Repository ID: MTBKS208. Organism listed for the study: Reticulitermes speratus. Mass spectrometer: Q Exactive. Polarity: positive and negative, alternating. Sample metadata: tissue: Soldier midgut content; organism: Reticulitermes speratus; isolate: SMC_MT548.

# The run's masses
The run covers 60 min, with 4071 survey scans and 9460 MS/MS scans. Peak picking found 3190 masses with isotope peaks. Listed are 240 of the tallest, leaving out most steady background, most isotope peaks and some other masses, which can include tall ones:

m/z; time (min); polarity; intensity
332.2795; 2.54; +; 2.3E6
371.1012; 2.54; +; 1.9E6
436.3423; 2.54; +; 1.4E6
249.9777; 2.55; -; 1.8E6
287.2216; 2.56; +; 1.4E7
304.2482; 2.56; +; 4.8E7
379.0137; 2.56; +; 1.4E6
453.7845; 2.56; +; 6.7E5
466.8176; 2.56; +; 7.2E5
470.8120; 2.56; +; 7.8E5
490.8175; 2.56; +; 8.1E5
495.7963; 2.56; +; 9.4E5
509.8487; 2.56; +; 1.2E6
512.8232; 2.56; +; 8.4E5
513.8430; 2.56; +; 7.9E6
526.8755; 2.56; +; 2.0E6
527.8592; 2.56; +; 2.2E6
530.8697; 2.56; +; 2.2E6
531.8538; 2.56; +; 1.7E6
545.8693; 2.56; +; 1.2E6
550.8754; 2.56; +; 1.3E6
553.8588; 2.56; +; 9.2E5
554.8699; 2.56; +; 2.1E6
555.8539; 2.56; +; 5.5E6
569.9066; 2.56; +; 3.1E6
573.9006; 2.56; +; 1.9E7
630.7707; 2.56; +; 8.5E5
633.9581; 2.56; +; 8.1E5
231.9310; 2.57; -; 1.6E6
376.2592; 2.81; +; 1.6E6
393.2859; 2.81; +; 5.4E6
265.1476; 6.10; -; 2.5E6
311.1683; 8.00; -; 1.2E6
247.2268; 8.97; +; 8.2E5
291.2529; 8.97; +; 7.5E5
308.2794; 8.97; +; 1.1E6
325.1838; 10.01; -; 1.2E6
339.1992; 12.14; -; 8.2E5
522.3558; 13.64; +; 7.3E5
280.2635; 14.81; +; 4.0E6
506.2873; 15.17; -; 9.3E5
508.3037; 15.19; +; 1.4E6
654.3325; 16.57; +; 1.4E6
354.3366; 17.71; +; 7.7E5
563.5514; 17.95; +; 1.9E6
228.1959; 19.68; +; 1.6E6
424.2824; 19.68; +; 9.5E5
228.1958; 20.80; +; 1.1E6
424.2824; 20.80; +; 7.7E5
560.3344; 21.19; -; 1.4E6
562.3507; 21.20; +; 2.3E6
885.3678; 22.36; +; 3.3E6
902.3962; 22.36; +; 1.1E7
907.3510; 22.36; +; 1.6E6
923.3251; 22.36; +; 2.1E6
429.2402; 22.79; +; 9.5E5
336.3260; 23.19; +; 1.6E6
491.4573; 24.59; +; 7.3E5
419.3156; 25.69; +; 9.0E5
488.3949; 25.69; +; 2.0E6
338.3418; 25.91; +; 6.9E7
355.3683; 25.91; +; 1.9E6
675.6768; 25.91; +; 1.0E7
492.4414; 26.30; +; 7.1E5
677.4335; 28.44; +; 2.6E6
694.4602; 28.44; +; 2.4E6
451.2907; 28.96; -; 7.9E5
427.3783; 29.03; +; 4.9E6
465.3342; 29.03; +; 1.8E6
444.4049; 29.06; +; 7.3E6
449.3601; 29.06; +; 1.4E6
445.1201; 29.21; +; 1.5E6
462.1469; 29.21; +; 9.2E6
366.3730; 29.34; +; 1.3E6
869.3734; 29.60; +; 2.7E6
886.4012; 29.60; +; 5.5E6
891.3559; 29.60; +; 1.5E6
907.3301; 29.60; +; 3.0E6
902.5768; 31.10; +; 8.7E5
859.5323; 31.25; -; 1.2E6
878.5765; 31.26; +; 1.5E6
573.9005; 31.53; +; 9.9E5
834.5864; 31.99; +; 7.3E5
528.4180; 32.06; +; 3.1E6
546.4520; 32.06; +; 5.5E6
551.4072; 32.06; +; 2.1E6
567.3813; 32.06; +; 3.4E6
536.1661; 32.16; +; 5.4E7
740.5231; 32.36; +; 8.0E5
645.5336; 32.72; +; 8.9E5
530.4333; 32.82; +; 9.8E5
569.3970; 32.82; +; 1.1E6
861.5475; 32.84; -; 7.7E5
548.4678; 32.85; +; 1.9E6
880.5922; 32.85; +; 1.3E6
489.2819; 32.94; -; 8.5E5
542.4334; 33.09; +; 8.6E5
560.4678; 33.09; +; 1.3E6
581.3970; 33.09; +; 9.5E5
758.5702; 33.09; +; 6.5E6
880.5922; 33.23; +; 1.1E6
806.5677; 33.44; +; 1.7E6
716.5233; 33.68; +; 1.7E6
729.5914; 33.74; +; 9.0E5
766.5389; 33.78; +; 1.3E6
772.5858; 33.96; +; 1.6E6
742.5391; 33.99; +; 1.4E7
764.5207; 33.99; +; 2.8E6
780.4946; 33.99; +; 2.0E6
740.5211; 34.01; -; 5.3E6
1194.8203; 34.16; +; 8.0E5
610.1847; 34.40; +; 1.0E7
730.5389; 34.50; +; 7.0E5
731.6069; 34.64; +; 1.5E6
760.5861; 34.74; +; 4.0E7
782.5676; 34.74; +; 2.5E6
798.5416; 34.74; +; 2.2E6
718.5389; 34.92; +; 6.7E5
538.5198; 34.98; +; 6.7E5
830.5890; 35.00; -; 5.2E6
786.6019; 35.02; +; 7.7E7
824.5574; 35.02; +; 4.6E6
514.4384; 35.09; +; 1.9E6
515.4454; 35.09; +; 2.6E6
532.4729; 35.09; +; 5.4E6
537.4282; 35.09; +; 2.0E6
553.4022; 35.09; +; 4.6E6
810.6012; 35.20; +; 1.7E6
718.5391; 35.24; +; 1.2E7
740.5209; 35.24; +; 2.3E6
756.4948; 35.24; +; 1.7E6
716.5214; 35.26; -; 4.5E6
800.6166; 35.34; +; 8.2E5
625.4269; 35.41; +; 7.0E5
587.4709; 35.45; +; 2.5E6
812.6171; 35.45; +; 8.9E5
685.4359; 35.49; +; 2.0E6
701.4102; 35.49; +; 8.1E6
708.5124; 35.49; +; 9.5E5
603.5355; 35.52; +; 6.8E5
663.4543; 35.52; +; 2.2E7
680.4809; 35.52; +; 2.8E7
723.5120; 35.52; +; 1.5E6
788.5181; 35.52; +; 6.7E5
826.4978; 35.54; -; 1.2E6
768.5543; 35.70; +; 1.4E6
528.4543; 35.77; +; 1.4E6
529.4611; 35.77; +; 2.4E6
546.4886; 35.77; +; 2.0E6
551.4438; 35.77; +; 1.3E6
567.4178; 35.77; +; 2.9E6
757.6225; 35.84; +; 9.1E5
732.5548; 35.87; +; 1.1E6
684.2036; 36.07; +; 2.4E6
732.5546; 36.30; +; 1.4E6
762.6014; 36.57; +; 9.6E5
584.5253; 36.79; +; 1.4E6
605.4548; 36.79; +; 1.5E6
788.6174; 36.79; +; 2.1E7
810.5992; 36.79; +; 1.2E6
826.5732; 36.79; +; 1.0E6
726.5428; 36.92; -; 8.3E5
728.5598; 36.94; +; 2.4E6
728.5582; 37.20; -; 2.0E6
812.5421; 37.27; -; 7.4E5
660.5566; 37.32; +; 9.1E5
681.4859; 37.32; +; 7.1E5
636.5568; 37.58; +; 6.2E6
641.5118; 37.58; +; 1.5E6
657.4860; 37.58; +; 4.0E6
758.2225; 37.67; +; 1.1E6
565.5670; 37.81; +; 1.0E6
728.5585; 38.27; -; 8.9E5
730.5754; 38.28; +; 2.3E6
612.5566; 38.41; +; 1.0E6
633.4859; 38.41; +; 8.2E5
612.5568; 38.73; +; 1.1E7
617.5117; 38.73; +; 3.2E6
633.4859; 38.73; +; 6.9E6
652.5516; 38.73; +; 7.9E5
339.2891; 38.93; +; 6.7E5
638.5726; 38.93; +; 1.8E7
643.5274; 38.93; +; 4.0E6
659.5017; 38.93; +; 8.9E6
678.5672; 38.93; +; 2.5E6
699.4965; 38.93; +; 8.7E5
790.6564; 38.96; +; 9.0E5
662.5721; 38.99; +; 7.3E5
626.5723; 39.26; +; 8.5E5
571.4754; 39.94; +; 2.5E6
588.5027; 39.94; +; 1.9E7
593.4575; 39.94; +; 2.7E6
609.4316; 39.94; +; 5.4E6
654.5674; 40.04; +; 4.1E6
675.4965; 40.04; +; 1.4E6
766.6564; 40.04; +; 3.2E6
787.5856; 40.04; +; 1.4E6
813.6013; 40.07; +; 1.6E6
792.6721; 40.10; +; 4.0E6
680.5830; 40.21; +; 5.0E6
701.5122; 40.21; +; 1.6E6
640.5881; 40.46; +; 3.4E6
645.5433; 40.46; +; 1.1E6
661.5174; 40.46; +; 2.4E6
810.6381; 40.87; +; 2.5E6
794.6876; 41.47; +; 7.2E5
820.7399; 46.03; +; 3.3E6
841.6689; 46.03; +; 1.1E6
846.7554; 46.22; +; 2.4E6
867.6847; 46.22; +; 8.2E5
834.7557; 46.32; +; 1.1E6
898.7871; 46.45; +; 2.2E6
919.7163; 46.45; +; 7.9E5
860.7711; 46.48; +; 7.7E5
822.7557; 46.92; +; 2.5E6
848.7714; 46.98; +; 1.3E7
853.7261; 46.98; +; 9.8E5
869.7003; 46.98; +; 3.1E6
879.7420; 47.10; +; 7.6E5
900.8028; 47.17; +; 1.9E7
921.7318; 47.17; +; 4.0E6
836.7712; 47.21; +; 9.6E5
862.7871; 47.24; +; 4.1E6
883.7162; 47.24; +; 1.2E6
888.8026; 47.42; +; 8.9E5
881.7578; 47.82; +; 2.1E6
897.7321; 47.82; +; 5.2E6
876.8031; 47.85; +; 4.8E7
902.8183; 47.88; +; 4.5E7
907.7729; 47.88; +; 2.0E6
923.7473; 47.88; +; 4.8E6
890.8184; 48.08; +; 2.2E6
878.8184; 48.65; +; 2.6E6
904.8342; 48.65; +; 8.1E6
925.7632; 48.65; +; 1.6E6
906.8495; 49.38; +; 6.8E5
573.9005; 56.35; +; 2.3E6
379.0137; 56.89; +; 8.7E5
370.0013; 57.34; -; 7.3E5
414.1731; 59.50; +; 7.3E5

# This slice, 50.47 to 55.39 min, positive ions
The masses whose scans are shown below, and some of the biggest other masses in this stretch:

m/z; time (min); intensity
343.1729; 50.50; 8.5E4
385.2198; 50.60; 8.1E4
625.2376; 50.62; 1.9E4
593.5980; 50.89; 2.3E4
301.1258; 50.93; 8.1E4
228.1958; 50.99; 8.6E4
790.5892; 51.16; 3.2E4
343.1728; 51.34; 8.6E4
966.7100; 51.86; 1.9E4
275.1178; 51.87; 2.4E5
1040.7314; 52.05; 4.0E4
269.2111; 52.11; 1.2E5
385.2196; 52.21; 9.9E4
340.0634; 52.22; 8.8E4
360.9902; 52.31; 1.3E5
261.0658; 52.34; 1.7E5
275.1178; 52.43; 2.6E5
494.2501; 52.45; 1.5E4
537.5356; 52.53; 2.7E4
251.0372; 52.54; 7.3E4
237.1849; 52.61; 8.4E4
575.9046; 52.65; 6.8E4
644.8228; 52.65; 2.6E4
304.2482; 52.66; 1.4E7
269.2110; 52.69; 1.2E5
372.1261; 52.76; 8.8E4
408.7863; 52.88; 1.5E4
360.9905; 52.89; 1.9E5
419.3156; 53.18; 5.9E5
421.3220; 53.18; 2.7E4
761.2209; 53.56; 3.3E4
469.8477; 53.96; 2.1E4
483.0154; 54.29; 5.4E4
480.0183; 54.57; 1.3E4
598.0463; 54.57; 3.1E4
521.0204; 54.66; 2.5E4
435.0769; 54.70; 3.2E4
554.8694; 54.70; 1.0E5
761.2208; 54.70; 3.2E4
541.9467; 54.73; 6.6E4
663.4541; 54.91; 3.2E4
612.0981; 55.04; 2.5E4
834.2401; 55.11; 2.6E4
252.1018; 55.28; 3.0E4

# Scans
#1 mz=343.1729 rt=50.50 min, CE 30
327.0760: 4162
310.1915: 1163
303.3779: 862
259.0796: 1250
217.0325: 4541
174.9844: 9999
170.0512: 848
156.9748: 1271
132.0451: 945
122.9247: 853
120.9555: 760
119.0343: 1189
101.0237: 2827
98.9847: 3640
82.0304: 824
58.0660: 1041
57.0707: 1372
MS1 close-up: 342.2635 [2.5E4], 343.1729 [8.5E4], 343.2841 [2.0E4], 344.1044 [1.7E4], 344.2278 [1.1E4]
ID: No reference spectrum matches. Formula: undetermined.

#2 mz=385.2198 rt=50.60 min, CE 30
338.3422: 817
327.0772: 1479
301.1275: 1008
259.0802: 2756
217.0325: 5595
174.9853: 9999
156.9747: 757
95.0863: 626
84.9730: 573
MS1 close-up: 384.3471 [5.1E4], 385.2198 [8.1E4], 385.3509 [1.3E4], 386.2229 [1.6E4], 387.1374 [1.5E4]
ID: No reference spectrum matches. Candidate ion formulas, none certain: C18H34NaO7+, score 0.60; C24H33O2S+, score 0.09. Top candidate: [M+Na]+ of C18H34O7. If C18H34NaO7+: peaks explained: 301.1275 C12H22NaO7+, 259.0802 C9H16NaO7+, 217.0325 C6H10NaO7+, 156.9747 C3H2NaO6+, 95.0863 C7H11+.

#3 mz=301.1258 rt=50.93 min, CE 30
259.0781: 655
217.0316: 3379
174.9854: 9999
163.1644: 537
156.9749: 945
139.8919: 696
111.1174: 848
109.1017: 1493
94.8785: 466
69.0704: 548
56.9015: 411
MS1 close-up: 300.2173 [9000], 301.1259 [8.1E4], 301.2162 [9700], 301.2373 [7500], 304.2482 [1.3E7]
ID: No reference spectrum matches. Formula: undetermined.

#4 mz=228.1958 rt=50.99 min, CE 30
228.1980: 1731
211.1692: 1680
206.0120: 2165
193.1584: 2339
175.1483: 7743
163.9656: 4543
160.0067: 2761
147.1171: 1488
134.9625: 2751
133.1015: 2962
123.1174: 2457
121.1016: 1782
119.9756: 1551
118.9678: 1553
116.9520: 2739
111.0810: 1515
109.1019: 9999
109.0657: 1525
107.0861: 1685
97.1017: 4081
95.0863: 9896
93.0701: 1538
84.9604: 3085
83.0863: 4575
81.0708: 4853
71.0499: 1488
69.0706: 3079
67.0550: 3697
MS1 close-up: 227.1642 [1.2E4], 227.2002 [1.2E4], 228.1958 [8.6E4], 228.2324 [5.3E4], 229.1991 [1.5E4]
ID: C13H26NO2+; most likely C13H25NO2 as [M+H]+. No structure assigned.
Assigned peaks: m/z 228.1980 C13H26NO2+ (precursor); m/z 211.1692 C13H23O2+ (loss of NH3); m/z 193.1584 C13H21O+ (loss of H2O + NH3); m/z 175.1483 C13H19+ (loss of 2 H2O + NH3); m/z 147.1171 C11H15+; m/z 133.1015 C10H13+; m/z 123.1174 C9H15+; m/z 121.1016 C9H13+; m/z 111.0810 C7H11O+; m/z 109.1019 C8H13+; m/z 109.0657 C7H9O+; m/z 107.0861 C8H11+; m/z 97.1017 C7H13+; m/z 95.0863 C7H11+; m/z 93.0701 C7H9+; m/z 83.0863 C6H11+; m/z 81.0708 C6H9+; m/z 71.0499 C4H7O+; m/z 69.0706 C5H9+; m/z 67.0550 C5H7+

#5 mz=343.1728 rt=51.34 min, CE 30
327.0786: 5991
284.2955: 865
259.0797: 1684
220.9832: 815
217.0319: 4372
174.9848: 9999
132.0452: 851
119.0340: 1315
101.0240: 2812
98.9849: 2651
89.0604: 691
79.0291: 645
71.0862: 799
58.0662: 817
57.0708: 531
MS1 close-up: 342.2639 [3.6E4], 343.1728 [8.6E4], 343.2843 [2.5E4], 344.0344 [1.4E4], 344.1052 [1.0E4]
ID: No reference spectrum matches. Formula: undetermined.

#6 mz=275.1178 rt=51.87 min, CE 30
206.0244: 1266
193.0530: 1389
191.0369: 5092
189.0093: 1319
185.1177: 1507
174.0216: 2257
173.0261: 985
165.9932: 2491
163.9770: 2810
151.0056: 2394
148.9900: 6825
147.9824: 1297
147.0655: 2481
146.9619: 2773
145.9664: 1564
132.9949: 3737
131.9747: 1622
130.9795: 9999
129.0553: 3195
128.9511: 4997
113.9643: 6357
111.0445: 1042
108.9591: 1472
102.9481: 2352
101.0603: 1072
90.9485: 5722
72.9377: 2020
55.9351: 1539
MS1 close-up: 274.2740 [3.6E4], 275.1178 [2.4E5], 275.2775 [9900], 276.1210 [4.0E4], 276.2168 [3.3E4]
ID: Likely iron adduct ion: FeC11H25NO3+.

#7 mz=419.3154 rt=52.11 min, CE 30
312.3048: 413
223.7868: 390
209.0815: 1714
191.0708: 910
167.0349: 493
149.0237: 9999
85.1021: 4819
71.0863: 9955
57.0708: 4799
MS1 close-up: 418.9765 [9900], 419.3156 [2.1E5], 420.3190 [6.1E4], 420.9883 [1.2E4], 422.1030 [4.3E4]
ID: C26H43O4+; most likely C26H42O4 as [M+H]+. No structure assigned. Class: Benzene and substituted derivatives.
Assigned peaks: m/z 209.0815 C11H13O4+; m/z 191.0708 C11H11O3+; m/z 167.0349 C8H7O4+; m/z 149.0237 C8H5O3+; m/z 85.1021 C6H13+; m/z 71.0863 C5H11+; m/z 57.0708 C4H9+

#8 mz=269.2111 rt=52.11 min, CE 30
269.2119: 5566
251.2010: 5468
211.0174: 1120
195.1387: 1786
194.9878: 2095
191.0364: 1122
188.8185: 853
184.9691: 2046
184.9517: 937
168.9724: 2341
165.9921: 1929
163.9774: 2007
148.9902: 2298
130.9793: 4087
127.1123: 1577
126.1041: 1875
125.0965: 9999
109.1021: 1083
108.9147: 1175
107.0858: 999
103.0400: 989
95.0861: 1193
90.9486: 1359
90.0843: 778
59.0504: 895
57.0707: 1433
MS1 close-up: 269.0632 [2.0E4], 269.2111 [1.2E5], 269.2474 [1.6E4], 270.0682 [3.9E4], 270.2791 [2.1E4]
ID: Tentatively 2,2,4-Trimethyl-1,3-pentadienol diisobutyrate, CC(C)C(=O)OCC(C)(C)C(OC(=O)C(C)C)C(C)C (C16H30O4, [M+H-H2O]+). Another ion of the same compound would help confirm this.
Assigned peaks: m/z 269.2119 C16H29O3+ (precursor); m/z 251.2010 C16H27O2+ (loss of H2O); m/z 195.1387 C12H19O2+ (loss of C4H10O); m/z 127.1123 C8H15O+; m/z 125.0965 C8H13O+; m/z 109.1021 C8H13+; m/z 107.0858 C8H11+; m/z 103.0400 C4H7O3+; m/z 95.0861 C7H11+; m/z 57.0707 C4H9+

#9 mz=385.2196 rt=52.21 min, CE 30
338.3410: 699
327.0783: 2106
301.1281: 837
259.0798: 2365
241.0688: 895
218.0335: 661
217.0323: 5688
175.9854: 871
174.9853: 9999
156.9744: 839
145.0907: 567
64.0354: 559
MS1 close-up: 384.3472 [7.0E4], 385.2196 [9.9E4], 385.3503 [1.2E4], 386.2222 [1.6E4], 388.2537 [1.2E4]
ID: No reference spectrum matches. Candidate ion formulas, none certain: C18H34NaO7+, score 0.64. Top candidate: [M+Na]+ of C18H34O7. If C18H34NaO7+: fragment formulas: 259.0798 C9H16NaO7+, 241.0688 C9H14NaO6+, 217.0323 C6H10NaO7+, 156.9744 C3H2NaO6+.

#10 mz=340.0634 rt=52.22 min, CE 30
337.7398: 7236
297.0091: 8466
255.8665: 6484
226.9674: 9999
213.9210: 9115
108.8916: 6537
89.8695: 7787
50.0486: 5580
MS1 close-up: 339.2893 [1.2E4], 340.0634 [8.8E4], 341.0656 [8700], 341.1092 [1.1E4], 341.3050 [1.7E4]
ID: Reads as inorganic or metal-containing ion.

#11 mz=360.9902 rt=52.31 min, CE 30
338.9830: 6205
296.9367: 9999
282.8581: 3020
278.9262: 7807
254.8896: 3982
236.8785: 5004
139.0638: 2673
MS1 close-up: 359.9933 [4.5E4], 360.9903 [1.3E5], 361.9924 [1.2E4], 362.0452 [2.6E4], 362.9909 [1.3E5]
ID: Reads as inorganic or metal-containing ion.

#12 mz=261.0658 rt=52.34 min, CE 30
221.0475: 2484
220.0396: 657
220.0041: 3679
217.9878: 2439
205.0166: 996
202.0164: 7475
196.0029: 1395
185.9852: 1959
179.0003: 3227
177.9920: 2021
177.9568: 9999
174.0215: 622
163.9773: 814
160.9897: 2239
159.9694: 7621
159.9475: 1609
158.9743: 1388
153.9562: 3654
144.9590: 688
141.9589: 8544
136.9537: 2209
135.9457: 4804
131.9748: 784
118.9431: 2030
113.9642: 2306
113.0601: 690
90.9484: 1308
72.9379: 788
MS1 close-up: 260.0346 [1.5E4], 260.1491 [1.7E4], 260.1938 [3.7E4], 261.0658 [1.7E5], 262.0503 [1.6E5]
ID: Likely iron adduct ion: FeC9H19NO4+.

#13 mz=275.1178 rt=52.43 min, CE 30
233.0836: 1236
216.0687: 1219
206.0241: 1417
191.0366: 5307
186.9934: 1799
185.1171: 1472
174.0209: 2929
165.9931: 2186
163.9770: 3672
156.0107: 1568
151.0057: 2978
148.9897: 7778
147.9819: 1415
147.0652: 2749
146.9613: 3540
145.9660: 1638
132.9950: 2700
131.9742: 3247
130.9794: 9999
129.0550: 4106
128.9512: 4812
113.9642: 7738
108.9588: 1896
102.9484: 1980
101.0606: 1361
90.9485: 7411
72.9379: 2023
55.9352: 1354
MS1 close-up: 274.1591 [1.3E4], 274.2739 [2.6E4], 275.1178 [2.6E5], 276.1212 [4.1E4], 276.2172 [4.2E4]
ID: Likely iron adduct ion: FeC11H25NO3+.

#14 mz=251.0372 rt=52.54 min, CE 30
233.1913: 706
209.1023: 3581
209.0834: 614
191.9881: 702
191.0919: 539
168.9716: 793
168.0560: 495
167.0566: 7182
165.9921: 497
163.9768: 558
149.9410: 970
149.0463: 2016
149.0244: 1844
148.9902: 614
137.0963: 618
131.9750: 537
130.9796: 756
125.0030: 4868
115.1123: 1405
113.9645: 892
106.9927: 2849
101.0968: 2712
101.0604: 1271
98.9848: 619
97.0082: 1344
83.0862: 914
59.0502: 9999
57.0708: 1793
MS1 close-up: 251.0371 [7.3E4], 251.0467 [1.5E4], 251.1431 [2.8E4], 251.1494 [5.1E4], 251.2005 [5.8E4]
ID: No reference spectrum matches. Formula: undetermined. The spectrum may be mixed.

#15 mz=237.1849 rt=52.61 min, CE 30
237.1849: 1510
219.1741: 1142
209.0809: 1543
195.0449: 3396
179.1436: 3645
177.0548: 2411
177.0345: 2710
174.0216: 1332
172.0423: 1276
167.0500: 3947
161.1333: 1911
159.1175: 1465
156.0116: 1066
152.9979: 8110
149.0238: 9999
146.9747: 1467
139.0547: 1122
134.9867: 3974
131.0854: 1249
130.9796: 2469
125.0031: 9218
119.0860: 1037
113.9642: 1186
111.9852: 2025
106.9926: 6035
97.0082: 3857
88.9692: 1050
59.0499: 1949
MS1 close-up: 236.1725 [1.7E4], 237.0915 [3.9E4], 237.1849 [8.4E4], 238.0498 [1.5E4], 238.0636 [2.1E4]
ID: Ion formula probably C15H25O2+. The call may need more than this one scan. Much of the strong signal is not assigned to this ion.

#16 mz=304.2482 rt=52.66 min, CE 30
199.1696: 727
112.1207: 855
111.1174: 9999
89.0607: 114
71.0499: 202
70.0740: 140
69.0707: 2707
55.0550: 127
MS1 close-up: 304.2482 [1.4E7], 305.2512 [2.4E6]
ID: [M+NH4]+ of C16H30O4, probably 2,2,4-Trimethyl-1,3-pentadienol diisobutyrate, CC(C)C(=O)OCC(C)(C)C(OC(=O)C(C)C)C(C)C. Class: Carboxylic acids and derivatives.
Assigned peaks: m/z 199.1696 C12H23O2+; m/z 111.1174 C8H15+; m/z 69.0707 C5H9+
Ranked candidates for C16H30O4 [M+NH4]+: 0.87 2,2,4-Trimethyl-1,3-pentadienol diisobutyrate, CC(C)C(=O)OCC(C)(C)C(OC(=O)C(C)C)C(C)C; 0.04 (3-butanoyloxy-2,2,4-trimethylpentyl) butanoate, CCCC(=O)OCC(C)(C)C(OC(=O)CCC)C(C)C; 0.09 none of these

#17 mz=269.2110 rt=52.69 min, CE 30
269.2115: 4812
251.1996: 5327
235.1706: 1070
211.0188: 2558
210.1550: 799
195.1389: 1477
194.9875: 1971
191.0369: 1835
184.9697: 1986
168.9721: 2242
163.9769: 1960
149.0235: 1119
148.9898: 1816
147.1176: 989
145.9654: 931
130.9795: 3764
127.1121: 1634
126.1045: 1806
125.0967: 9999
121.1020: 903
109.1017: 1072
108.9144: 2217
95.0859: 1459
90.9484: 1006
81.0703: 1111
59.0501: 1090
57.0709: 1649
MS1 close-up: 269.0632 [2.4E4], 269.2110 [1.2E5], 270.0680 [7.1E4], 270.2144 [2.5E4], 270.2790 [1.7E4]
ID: The ion is C16H29O3+. Another ion of the same compound would help confirm this.

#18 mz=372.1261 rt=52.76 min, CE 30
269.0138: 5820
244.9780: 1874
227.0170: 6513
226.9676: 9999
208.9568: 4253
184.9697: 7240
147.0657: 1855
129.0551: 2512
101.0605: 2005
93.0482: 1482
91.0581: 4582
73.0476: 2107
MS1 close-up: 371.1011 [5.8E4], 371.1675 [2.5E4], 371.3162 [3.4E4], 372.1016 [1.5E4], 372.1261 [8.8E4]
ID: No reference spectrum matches. Candidate ion formulas, none certain: C14H23NNaO9+, score 0.13.

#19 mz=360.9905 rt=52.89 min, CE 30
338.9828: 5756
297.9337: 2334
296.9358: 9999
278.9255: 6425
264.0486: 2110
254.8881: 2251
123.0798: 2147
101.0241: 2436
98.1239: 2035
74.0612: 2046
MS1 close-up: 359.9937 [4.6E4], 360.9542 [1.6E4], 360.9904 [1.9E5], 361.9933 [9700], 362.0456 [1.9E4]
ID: Reads as inorganic or metal-containing ion.

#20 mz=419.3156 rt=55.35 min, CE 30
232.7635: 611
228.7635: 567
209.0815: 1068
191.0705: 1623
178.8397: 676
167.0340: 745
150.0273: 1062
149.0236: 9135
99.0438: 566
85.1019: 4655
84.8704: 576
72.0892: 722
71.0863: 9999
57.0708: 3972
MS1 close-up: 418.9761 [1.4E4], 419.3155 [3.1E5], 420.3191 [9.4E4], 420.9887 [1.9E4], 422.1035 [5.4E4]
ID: C26H43O4+; most likely C26H42O4 as [M+H]+. No structure assigned. Class: Benzene and substituted derivatives.
Assigned peaks: m/z 209.0815 C11H13O4+; m/z 191.0705 C11H11O3+; m/z 167.0340 C8H7O4+; m/z 149.0236 C8H5O3+; m/z 99.0438 C5H7O2+; m/z 85.1019 C6H13+; m/z 71.0863 C5H11+; m/z 57.0708 C4H9+

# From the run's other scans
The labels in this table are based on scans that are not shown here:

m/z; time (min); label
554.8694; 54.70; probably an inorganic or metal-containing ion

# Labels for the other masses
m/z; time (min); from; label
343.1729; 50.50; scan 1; unknown
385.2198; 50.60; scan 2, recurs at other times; unknown (perhaps background, or a peak's tail)
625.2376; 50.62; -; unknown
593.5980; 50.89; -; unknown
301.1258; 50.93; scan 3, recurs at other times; unknown (perhaps background, or a peak's tail)
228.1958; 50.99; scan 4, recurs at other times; probably C13H25NO2 [M+H]+ (perhaps background, or a peak's tail)
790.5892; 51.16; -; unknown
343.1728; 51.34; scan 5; unknown
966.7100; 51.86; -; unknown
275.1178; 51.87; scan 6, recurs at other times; probably an iron adduct ion (perhaps background, or a peak's tail)
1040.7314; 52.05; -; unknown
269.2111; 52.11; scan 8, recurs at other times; tentatively 2,2,4-Trimethyl-1,3-pentadienol diisobutyrate, C16H30O4 [M+H-H2O]+, usually a lab contaminant (perhaps background, or a peak's tail)
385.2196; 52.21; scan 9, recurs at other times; unknown (perhaps background, or a peak's tail)
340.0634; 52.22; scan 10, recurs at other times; probably an inorganic or metal-containing ion (perhaps background, or a peak's tail)
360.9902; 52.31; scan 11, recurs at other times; probably an inorganic or metal-containing ion (perhaps background, or a peak's tail)
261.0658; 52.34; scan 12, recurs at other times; probably an iron adduct ion (perhaps background, or a peak's tail)
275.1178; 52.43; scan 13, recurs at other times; probably an iron adduct ion (perhaps background, or a peak's tail)
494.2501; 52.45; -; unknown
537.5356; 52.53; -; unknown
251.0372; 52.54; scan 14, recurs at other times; unknown (perhaps background, or a peak's tail)
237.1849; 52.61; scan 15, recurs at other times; tentatively C15H25O2+ (the spectrum may be mixed) (perhaps background, or a peak's tail)
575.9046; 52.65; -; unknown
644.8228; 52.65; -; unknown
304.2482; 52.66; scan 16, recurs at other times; likely 2,2,4-Trimethyl-1,3-pentadienol diisobutyrate, C16H30O4 [M+NH4]+, usually a lab contaminant (perhaps background, or a peak's tail)
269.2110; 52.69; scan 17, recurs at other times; probably C16H29O3+ (perhaps background, or a peak's tail)
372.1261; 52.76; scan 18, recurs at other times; unknown (perhaps background, or a peak's tail)
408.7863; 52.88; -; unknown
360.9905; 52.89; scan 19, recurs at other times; probably an inorganic or metal-containing ion (perhaps background, or a peak's tail)
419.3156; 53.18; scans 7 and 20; probably C26H42O4 [M+H]+
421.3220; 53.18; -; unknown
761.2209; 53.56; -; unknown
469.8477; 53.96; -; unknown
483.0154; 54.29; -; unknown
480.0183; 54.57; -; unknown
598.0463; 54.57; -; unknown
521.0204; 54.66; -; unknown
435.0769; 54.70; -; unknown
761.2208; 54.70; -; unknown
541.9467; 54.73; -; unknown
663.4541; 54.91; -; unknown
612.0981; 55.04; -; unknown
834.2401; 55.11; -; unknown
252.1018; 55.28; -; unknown